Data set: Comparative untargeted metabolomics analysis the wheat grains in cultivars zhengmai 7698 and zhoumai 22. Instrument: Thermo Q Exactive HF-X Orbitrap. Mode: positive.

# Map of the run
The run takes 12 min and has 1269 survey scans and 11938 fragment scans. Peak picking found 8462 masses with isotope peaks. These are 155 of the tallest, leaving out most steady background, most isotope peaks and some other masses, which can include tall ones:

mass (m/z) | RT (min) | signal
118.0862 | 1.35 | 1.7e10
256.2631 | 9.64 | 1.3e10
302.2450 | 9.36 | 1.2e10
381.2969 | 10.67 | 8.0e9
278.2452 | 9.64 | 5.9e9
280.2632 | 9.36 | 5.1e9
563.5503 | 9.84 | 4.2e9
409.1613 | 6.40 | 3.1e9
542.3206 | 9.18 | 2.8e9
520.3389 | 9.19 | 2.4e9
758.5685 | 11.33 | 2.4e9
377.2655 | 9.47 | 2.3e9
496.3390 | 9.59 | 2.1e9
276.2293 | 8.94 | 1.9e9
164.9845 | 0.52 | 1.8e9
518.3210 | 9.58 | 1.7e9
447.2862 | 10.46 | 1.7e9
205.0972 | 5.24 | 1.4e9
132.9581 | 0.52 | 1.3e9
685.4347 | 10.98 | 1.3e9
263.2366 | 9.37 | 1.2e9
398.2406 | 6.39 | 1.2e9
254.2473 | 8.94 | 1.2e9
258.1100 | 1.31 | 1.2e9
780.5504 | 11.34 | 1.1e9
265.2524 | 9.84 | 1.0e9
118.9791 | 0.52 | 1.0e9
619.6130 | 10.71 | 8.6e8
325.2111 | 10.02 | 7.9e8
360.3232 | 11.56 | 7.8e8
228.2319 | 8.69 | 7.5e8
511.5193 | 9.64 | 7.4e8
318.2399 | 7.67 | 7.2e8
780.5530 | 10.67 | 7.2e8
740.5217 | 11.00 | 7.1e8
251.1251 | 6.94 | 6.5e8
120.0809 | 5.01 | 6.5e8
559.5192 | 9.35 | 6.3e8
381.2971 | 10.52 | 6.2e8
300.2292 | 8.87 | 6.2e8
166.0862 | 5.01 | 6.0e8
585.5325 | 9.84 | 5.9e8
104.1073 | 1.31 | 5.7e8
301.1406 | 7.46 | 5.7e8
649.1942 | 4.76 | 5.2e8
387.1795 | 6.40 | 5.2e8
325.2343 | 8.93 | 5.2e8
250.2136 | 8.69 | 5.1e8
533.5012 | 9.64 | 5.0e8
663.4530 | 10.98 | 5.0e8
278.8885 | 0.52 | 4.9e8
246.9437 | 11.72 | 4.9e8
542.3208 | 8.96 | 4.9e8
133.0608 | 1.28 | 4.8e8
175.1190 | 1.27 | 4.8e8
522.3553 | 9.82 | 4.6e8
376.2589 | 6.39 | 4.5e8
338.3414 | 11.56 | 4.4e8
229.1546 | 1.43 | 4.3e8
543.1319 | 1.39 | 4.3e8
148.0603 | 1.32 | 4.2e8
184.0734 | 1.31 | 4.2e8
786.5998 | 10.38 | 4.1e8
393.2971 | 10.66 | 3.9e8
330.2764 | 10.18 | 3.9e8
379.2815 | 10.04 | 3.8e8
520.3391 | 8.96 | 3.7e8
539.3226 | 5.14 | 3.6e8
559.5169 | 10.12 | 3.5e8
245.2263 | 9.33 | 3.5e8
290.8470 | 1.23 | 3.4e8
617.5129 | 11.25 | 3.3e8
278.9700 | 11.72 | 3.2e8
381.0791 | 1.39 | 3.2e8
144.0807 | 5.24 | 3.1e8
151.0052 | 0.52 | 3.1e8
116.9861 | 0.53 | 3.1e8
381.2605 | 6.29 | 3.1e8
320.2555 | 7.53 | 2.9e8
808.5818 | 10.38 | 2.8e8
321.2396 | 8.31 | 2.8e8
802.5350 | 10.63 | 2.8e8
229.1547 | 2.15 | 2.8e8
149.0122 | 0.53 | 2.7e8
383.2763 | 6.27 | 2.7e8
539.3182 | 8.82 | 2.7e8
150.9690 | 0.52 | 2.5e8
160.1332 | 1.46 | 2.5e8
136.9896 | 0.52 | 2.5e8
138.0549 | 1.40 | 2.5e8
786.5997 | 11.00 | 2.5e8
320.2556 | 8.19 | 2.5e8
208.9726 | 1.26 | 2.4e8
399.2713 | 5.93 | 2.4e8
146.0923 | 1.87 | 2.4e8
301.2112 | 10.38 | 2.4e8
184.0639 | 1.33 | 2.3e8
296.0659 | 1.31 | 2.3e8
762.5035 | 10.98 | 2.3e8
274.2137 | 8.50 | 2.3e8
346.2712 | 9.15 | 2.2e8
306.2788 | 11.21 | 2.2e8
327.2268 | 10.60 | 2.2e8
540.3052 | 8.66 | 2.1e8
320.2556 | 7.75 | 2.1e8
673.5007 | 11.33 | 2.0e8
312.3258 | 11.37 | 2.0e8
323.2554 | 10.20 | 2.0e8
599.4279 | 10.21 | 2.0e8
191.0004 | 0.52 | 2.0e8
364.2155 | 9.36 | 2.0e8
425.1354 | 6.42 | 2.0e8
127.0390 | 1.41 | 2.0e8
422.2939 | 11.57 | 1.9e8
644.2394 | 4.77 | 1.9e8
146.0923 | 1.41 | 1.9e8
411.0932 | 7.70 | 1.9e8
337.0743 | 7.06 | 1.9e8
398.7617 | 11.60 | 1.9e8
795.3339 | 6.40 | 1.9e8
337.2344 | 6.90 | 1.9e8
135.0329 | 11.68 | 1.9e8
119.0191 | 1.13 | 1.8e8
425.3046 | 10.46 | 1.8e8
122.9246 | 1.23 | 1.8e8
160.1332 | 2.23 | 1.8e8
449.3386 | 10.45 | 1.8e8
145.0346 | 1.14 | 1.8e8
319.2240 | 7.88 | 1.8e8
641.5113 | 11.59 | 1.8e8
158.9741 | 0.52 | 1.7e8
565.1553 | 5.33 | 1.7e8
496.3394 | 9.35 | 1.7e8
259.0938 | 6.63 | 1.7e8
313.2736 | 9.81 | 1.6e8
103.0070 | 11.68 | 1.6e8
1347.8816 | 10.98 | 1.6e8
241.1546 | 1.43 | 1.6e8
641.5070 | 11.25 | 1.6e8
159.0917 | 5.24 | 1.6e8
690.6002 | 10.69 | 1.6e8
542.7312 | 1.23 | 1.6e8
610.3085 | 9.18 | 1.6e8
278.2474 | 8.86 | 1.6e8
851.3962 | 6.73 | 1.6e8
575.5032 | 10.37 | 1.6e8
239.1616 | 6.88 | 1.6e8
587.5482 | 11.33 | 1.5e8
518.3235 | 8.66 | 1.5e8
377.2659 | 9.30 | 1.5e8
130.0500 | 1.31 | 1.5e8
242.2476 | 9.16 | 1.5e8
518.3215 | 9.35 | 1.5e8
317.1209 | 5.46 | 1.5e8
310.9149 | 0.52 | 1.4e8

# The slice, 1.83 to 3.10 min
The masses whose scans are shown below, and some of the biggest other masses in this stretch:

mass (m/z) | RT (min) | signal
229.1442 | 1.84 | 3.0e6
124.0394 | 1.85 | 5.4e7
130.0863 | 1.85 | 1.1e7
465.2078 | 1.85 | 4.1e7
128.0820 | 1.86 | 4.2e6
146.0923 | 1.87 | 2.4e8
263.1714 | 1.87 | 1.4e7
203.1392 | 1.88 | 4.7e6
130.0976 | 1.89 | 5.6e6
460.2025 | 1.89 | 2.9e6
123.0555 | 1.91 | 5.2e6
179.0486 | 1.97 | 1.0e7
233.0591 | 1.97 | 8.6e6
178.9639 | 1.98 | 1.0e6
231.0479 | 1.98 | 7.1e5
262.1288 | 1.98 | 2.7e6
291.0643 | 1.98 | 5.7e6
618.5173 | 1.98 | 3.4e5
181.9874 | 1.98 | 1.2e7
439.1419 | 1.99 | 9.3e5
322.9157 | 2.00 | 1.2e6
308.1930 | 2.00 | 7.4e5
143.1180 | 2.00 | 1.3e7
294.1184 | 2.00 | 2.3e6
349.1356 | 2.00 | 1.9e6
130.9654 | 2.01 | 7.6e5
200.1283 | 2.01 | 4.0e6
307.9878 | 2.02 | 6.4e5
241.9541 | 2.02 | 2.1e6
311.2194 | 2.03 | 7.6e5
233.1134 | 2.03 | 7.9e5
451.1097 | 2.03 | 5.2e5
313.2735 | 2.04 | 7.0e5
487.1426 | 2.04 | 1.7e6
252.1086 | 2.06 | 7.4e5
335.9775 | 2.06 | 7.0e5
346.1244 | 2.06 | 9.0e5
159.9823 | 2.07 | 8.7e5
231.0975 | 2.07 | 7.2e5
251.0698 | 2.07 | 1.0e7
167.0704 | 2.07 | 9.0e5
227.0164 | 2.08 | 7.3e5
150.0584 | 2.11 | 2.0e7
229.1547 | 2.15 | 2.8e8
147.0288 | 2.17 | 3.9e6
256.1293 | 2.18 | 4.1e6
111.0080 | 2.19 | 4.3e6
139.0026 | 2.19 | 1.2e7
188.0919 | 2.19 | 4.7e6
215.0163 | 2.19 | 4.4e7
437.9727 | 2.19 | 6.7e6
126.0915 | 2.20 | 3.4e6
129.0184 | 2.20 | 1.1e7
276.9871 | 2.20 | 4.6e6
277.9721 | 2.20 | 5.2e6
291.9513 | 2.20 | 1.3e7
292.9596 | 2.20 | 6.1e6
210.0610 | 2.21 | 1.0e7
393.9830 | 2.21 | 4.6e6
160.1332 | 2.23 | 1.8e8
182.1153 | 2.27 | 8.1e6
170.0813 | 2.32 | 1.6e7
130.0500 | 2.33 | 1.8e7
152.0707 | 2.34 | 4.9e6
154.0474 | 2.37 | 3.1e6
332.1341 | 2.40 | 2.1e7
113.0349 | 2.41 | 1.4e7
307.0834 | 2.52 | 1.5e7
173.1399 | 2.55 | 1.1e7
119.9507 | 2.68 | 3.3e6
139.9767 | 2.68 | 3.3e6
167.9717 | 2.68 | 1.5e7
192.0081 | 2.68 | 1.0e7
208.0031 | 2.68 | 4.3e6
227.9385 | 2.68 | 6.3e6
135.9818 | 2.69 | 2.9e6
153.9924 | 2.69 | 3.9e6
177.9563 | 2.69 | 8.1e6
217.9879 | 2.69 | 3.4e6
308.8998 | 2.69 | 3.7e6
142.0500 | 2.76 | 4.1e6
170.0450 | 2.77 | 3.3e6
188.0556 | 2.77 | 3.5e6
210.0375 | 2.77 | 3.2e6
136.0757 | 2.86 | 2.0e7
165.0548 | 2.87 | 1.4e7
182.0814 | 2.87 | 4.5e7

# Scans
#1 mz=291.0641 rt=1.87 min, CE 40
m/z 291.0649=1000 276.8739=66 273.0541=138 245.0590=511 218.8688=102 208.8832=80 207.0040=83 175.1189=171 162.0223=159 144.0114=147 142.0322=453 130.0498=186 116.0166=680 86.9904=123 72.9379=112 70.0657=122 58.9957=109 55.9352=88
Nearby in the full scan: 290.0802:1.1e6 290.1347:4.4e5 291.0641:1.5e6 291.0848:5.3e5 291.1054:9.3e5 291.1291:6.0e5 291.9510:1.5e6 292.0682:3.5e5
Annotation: Best ion formula, uncertain: C10H15N2O6S+. The spectrum may be mixed.
Structure candidates for C10H16N2O7S [M+H-H2O]+, most likely first:
O=C(O)CCC(NC(CS)C(=O)NCC(=O)O)C(=O)O (in silico): 18%
none of these: 82%
Assigned peaks:
291.0649: C10H15N2O6S+ precursor
273.0541: C10H13N2O5S+ (loss of H2O)
245.0590: C9H13N2O4S+ (loss of CH2O2)
162.0223: C5H8NO3S+
144.0114: C5H6NO2S+
142.0322: C6H8NOS+
130.0498: C5H8NO3+
116.0166: C4H6NOS+
86.9904: C3H3OS+
70.0657: C4H8N+
58.9957: C2H3S+

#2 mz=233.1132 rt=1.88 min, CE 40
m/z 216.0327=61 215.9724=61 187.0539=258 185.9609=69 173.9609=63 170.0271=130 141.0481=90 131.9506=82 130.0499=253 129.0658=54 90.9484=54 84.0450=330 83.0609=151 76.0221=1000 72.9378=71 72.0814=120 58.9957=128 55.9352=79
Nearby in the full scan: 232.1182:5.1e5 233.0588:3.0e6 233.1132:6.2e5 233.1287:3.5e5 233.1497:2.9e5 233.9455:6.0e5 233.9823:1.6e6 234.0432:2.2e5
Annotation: Best ion formula, uncertain: C9H17N2O5+. This spectrum alone may not be enough to confirm it. The spectrum may be mixed.

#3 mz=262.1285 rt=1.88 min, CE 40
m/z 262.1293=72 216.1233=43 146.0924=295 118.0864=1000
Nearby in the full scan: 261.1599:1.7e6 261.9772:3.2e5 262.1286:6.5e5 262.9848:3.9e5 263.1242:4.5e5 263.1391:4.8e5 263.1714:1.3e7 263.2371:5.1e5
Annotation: Composition C11H20NO6+; not identified further. Class: Carboxylic acids and derivatives.
Structure candidates for C11H21NO7 [M+H-H2O]+, most likely first:
CC(C)C(NCC(=O)C(O)C(O)C(O)CO)C(=O)O: 7%
Fructosyl valine, CC(C)C(NC1(CO)OC(CO)C(O)C1O)C(=O)O: 6%
N-(1-Deoxy-1-fructosyl)valine, CC(C)C(NCC1(O)OC(CO)C(O)C1O)C(=O)O: 5%
none of these: 82%
Assigned peaks:
262.1293: C11H20NO6+ precursor
216.1233: C10H18NO4+ (loss of CH2O2)
118.0864: C5H12NO2+

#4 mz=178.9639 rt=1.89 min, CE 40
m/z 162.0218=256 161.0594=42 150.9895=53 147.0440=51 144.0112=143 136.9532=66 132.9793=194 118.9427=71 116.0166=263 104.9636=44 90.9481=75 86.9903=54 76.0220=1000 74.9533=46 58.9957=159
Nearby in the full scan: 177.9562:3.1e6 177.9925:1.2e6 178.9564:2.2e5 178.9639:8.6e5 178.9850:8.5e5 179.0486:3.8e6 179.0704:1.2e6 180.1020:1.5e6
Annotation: Likely inorganic or metal-containing ion. This scan alone may not settle the call. The spectrum may be mixed.

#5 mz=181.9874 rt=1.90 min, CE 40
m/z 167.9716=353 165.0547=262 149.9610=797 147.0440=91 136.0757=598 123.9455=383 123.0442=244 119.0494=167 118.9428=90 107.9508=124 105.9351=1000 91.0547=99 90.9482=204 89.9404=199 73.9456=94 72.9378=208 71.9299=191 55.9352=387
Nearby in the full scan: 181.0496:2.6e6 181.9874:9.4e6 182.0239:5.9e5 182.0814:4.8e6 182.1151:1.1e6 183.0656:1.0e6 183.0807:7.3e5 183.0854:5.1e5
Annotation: Likely inorganic or metal-containing ion.

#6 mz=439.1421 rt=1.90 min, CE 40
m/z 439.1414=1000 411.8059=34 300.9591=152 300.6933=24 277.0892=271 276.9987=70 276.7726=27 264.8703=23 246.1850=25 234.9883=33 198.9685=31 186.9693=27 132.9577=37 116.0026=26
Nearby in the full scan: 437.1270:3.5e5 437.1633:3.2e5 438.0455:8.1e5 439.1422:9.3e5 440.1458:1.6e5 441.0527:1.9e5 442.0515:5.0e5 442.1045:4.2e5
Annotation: Best ion formula, uncertain: C15H28NaO13+.

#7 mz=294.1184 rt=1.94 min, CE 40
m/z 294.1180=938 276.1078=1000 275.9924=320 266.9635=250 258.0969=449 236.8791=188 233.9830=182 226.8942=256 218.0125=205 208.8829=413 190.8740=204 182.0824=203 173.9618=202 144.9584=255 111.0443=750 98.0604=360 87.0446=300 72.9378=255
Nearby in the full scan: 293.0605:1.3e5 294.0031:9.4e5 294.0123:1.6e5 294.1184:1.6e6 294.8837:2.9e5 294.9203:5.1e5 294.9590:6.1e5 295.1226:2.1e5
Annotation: Best ion formula, uncertain: C11H20NO8+. This scan alone may not settle the call.

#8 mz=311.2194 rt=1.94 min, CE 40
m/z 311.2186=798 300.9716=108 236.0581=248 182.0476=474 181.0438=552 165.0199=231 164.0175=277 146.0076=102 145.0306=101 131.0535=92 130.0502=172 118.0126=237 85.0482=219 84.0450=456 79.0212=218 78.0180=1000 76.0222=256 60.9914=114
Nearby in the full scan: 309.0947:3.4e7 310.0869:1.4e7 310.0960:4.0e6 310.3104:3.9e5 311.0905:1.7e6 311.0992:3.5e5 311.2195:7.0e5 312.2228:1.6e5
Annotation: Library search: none. No confident formula. Low-mass fragments fit 84.0450 C4H6NO+. Often a marker: 84.0450 (glutamate or glutamine fragment); isomers are possible. The spectrum may be mixed.

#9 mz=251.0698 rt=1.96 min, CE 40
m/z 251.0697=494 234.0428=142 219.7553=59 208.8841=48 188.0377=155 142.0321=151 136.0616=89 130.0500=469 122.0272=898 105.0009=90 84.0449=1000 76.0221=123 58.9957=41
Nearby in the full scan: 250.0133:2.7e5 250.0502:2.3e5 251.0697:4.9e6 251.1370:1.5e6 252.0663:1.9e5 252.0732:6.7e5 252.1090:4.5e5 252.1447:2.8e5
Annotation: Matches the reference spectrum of gamma-Glutamylcysteine. Formula C8H14N2O5S, ion [M+H]+, structure NC(CCC(=O)NC(CS)C(=O)O)C(=O)O.
Assigned peaks:
251.0697: C8H15N2O5S+ precursor
234.0428: C8H12NO5S+ (loss of NH3)
188.0377: C7H10NO3S+ (loss of CH5NO2)
142.0321: C6H8NOS+
130.0500: C5H8NO3+ (*C(=O)CCC(N)C(=O)O)
122.0272: C3H8NO2S+
105.0009: C3H5O2S+
84.0449: C4H6NO+
76.0221: C2H6NS+

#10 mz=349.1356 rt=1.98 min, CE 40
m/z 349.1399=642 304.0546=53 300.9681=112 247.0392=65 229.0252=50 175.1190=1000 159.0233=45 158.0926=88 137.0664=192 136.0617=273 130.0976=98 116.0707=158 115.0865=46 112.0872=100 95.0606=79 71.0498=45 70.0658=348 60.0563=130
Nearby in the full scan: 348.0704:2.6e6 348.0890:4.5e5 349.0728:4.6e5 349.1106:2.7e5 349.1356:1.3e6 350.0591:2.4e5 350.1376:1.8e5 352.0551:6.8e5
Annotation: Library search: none. Tentative formulas, best first: C12H21N4O8+ 0.55. Top candidate: [M+H]+ of C12H20N4O8. Under C12H21N4O8+: peaks explained: 175.1190 C6H15N4O2+, 158.0926 C6H12N3O2+, 136.0617 C4H10NO4+, 130.0976 C5H12N3O+, 116.0707 C5H10NO2+, 115.0865 C5H11N2O+, 112.0872 C5H10N3+, 95.0606 C5H7N2+, 71.0498 C4H7O+, 70.0658 C4H8N+.

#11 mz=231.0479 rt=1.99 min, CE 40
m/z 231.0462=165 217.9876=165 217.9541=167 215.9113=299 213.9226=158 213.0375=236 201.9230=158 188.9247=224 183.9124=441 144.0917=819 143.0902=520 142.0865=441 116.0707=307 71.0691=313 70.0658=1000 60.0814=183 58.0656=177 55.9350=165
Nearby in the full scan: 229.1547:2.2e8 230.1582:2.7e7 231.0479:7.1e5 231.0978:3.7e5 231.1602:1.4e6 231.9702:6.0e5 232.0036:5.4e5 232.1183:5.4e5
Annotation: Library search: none. No confident formula. The spectrum may be mixed.

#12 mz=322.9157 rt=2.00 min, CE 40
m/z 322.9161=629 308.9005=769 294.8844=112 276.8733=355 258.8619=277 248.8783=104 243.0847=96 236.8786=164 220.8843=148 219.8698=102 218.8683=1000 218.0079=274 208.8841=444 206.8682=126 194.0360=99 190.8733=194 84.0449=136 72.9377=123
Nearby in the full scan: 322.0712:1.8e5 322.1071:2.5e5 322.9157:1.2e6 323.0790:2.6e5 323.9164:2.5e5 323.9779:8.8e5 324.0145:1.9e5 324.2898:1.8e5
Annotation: Likely inorganic or metal-containing ion.

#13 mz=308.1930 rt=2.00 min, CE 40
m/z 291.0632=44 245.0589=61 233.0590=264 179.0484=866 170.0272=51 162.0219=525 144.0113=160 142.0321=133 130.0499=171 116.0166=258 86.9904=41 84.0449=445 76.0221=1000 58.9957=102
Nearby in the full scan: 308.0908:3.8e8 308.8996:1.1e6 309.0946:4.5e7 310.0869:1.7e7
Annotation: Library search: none. No confident formula. Low-mass fragments fit 130.0499 C5H8NO3+, 84.0449 C4H6NO+. Often a marker: 84.0449 (glutamate or glutamine fragment); isomers are possible. The spectrum may be mixed.

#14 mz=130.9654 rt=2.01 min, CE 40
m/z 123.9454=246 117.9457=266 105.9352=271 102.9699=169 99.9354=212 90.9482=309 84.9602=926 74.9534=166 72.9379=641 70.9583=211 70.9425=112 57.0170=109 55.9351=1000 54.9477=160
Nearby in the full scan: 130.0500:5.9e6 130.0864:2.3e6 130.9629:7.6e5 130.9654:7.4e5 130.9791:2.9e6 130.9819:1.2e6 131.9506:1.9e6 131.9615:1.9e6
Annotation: Likely inorganic or metal-containing ion. The spectrum may be mixed.

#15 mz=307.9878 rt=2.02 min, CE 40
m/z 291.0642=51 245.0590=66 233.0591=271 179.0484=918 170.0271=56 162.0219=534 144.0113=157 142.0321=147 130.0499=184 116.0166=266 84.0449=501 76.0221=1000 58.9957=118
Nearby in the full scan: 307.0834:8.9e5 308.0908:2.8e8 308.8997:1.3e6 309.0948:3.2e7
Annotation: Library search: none. No confident formula. Low-mass fragments fit 84.0449 C4H6NO+. Often a marker: 84.0449 (glutamate or glutamine fragment); isomers are possible. The spectrum may be mixed.

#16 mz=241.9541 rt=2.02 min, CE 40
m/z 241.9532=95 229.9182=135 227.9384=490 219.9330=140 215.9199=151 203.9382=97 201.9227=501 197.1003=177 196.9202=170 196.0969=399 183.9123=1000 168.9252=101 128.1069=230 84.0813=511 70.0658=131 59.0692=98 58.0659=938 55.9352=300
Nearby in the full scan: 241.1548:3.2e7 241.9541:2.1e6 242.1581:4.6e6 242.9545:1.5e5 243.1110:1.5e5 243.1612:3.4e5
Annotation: Likely iron adduct ion: FeC4H10O6S+. The spectrum may be mixed.

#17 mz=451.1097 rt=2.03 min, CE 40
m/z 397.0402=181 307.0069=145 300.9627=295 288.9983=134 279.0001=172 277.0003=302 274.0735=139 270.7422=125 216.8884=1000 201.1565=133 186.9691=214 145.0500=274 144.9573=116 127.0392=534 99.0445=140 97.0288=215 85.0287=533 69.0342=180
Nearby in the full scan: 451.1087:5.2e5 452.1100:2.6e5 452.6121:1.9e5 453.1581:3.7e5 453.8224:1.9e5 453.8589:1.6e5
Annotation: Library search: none. No confident formula. Low-mass fragments fit 99.0445 C5H7O2+, 97.0288 C5H5O2+, 85.0287 C4H5O2+, 69.0342 C4H5O+.

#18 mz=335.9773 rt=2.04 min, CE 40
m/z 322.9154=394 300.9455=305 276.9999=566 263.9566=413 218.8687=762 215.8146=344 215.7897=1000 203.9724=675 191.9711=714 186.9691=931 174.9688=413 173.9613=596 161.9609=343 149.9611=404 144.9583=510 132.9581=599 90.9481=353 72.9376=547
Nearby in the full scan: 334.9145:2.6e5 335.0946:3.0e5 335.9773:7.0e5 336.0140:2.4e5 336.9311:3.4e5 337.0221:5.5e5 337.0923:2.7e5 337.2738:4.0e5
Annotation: Likely inorganic or metal-containing ion.

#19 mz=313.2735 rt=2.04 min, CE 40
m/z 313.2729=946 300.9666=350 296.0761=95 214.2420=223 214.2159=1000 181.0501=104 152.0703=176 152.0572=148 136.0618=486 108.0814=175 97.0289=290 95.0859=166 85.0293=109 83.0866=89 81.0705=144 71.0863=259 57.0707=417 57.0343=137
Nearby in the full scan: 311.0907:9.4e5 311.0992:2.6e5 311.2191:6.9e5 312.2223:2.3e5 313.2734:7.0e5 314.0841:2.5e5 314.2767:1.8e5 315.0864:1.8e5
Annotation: Best ion formula, uncertain: C19H37O3+. Much of the strong signal is not assigned to this ion.

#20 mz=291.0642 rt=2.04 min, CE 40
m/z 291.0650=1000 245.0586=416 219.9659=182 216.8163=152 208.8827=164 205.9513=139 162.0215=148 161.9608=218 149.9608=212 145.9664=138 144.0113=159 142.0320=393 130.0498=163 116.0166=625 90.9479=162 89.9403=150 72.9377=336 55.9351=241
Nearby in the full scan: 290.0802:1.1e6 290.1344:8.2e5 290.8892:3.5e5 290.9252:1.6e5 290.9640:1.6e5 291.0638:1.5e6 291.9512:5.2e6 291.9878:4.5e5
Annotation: Best ion formula, uncertain: C10H15N2O6S+.

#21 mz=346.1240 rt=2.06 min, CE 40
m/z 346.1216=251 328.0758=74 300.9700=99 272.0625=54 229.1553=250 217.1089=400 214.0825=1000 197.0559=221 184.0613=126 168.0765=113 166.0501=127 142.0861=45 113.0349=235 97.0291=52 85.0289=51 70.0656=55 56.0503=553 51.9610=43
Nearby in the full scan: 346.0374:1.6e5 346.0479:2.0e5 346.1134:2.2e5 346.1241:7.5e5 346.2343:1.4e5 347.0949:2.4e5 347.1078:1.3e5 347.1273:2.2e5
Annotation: [M+H]+ of C13H19N3O8, probably 3-(3-amino-3-carboxypropyl)uridine, NC(CCn1c(=O)ccn(C2OC(CO)C(O)C2O)c1=O)C(=O)O. The spectrum may be mixed.
Structure candidates for C13H19N3O8 [M+H]+, most likely first:
3-(3-amino-3-carboxypropyl)uridine, NC(CCn1c(=O)ccn(C2OC(CO)C(O)C2O)c1=O)C(=O)O: 70%
NCCC(C(=O)O)n1c(=O)ccn(C2OC(CO)C(O)C2O)c1=O: 3%
none of these: 27%
Assigned peaks:
346.1216: C13H20N3O8+ precursor
214.0825: C8H12N3O4+ (*n1ccc(=O)n(CCC(N)C(=O)O)c1=O)
197.0559: C8H9N2O4+
184.0613: C8H10NO4+
168.0765: C7H10N3O2+
166.0501: C8H8NO3+
142.0861: C7H12NO2+
113.0349: C4H5N2O2+
97.0291: C5H5O2+
85.0289: C4H5O2+
70.0656: C4H8N+
56.0503: C3H6N+

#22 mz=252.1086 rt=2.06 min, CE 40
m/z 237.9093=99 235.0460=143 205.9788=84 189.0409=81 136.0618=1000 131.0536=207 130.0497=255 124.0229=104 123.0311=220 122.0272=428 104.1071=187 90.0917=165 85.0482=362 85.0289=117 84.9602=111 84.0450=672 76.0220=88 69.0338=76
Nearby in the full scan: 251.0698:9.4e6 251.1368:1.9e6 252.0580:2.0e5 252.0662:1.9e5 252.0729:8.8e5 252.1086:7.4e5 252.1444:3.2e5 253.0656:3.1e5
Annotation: Best ion formula, uncertain: C10H14N5O3+. This scan alone may not settle the call. The spectrum may be mixed.
Structure candidates for C10H13N5O3 [M+H]+, most likely first:
cordycepin, Nc1ncnc2c1ncn2C1OC(CO)CC1O: 8%
Oxetanocin A, Nc1ncnc2c1ncn2C1OC(CO)C1CO: 4%
none of these: 88%
Assigned peaks:
189.0409: C8H5N4O2+
136.0618: C5H6N5+
130.0497: C5H8NO3+
123.0311: C4H3N4O+
85.0289: C4H5O2+
84.0450: C4H6NO+
69.0338: C4H5O+

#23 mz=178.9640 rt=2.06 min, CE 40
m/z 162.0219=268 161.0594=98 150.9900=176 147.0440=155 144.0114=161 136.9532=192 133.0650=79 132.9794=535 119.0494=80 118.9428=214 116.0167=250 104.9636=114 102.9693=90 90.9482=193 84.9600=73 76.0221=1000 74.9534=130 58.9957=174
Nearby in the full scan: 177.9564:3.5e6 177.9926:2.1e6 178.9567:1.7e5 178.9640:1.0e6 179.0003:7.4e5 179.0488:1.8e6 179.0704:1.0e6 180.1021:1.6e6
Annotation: Likely inorganic or metal-containing ion. This scan alone may not settle the call. The spectrum may be mixed.

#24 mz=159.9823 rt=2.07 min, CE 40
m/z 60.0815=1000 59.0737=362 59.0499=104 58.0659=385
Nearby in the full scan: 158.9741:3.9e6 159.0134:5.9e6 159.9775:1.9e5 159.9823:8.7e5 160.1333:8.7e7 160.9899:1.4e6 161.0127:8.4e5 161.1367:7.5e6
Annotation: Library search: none. No confident formula. The spectrum may be mixed.

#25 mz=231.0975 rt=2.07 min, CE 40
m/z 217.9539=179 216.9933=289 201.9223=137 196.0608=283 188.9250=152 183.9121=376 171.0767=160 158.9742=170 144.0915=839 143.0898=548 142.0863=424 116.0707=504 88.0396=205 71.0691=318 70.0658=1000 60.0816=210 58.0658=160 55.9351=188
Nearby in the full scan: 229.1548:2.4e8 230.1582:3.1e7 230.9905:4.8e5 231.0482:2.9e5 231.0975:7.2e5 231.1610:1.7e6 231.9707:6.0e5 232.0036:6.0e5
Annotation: [M+H]+ of C9H14N2O5; a weak lead is Aspartyl-proline, NC(CC(=O)O)C(=O)N1CCCC1C(=O)O or something close to it. The spectrum may be mixed.

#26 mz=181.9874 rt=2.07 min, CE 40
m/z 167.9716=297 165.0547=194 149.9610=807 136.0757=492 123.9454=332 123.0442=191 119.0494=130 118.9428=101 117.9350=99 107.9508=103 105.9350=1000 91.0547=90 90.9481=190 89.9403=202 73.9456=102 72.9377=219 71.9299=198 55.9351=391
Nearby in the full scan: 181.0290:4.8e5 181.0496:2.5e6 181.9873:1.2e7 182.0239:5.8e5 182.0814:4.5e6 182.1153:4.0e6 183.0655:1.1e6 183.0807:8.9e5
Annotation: Likely inorganic or metal-containing ion.

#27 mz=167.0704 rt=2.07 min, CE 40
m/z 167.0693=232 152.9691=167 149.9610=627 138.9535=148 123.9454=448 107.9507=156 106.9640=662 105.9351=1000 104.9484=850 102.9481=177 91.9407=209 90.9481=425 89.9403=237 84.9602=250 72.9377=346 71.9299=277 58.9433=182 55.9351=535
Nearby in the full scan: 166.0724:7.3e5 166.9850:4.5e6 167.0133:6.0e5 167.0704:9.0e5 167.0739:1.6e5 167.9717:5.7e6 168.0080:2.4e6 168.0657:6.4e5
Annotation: Likely inorganic or metal-containing ion. The spectrum may be mixed.

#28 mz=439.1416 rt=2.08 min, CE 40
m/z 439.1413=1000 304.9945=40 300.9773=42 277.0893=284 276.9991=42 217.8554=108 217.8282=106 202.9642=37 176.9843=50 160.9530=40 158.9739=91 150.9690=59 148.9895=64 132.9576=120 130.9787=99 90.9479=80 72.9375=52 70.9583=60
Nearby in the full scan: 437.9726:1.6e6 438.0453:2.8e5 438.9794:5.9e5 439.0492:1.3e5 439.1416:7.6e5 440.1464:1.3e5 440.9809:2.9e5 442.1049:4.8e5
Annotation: Best ion formula, uncertain: C15H28NaO13+. This scan alone may not settle the call.

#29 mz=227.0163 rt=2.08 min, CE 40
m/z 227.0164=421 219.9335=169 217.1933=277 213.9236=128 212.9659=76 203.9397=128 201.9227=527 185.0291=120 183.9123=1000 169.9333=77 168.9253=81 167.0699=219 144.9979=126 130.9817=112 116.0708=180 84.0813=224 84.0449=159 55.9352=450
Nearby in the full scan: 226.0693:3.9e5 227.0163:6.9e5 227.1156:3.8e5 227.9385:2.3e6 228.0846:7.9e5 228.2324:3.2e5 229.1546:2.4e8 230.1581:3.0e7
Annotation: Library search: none. No confident formula. The spectrum may be mixed.

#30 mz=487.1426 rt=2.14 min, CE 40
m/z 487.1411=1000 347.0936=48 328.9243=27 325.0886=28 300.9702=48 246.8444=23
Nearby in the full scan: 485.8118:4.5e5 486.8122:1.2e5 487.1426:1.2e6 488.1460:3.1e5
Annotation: Best ion formula, uncertain: C19H28NaO13+. This scan alone may not settle the call.

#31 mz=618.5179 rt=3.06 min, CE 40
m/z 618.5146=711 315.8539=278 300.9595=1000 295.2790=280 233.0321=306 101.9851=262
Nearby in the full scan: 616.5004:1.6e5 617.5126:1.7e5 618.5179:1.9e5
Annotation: Likely inorganic or metal-containing ion.

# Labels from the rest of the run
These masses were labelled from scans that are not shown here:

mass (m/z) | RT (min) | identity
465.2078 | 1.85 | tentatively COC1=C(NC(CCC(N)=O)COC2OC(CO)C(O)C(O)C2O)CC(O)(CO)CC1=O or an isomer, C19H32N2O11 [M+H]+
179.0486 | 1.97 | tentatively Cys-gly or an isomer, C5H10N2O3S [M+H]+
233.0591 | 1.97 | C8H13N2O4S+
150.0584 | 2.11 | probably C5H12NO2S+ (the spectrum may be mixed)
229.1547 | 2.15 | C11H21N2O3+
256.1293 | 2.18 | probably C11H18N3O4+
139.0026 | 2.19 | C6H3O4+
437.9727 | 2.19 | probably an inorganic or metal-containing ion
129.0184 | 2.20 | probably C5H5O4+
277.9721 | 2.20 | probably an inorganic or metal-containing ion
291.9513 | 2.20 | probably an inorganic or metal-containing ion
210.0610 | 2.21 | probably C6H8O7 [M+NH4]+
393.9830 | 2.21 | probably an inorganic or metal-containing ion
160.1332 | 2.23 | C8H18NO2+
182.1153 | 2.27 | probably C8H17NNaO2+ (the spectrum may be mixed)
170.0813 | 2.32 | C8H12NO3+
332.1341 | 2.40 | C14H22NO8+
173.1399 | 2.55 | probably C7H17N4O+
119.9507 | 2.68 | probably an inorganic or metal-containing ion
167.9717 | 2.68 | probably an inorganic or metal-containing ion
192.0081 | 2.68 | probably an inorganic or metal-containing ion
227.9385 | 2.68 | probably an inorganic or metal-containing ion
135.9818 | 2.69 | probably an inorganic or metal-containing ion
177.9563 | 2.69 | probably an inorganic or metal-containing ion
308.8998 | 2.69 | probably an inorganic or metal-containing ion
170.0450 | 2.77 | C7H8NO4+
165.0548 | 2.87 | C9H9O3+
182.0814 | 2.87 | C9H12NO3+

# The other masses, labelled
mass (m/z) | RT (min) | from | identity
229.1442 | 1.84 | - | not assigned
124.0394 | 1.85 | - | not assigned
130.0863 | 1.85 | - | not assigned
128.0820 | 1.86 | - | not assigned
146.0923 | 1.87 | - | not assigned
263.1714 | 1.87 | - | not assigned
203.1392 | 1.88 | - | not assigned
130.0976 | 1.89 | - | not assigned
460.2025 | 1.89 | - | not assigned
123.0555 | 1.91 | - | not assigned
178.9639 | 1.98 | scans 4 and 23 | probably an inorganic or metal-containing ion
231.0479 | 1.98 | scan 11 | not assigned
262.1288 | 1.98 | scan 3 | C11H20NO6+
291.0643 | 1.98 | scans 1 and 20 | tentatively C10H15N2O6S+ (the spectrum may be mixed)
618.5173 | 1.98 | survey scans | probably an isotope peak of 617.5139
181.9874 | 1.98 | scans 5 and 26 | probably an inorganic or metal-containing ion
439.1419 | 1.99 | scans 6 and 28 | tentatively C15H28NaO13+
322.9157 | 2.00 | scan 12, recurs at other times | probably an inorganic or metal-containing ion (perhaps background, or a peak's tail)
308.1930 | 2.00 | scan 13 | not assigned
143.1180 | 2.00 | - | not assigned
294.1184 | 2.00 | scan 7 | tentatively C11H20NO8+
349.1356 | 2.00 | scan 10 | not assigned
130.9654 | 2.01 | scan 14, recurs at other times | probably an inorganic or metal-containing ion (perhaps background, or a peak's tail)
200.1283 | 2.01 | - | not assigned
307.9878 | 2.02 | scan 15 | not assigned
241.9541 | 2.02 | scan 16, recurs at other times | probably an iron adduct ion (perhaps background, or a peak's tail)
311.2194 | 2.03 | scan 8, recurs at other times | not assigned (perhaps background, or a peak's tail)
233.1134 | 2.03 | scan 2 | tentatively C9H17N2O5+ (the spectrum may be mixed)
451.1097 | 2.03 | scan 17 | not assigned
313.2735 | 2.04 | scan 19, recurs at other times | tentatively C19H37O3+ (the spectrum may be mixed) (perhaps background, or a peak's tail)
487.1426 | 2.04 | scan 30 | tentatively C19H28NaO13+
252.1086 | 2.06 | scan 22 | tentatively C10H14N5O3+ (the spectrum may be mixed)
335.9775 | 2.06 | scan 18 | probably an inorganic or metal-containing ion
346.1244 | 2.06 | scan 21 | likely 3-(3-amino-3-carboxypropyl)uridine, C13H19N3O8 [M+H]+ (the spectrum may be mixed)
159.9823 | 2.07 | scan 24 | not assigned
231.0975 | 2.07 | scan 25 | tentatively Aspartyl-proline or an isomer, C9H14N2O5 [M+H]+ (the spectrum may be mixed)
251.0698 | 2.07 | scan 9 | putatively gamma-Glutamylcysteine, C8H14N2O5S [M+H]+
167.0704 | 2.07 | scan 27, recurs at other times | probably an inorganic or metal-containing ion (perhaps background, or a peak's tail)
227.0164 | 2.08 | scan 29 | not assigned
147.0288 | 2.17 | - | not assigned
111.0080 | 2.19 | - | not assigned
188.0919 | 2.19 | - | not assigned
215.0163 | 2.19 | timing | probably [M+Na]+ of the molecule that gives 210.0610 (C6H8O7)
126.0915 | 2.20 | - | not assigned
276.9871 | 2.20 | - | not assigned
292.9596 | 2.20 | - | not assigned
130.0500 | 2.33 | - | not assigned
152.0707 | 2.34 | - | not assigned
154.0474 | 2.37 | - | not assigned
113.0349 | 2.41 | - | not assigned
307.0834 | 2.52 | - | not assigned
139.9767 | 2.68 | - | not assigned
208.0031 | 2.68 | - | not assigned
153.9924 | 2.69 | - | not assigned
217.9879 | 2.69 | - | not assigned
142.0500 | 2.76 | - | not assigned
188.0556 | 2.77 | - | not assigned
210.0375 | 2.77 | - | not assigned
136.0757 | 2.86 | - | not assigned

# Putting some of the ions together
- At 2.21 min, 2 masses probably come from one molecule, C6H8O7: 210.0610 [M+NH4]+ and 215.0163 [M+Na]+.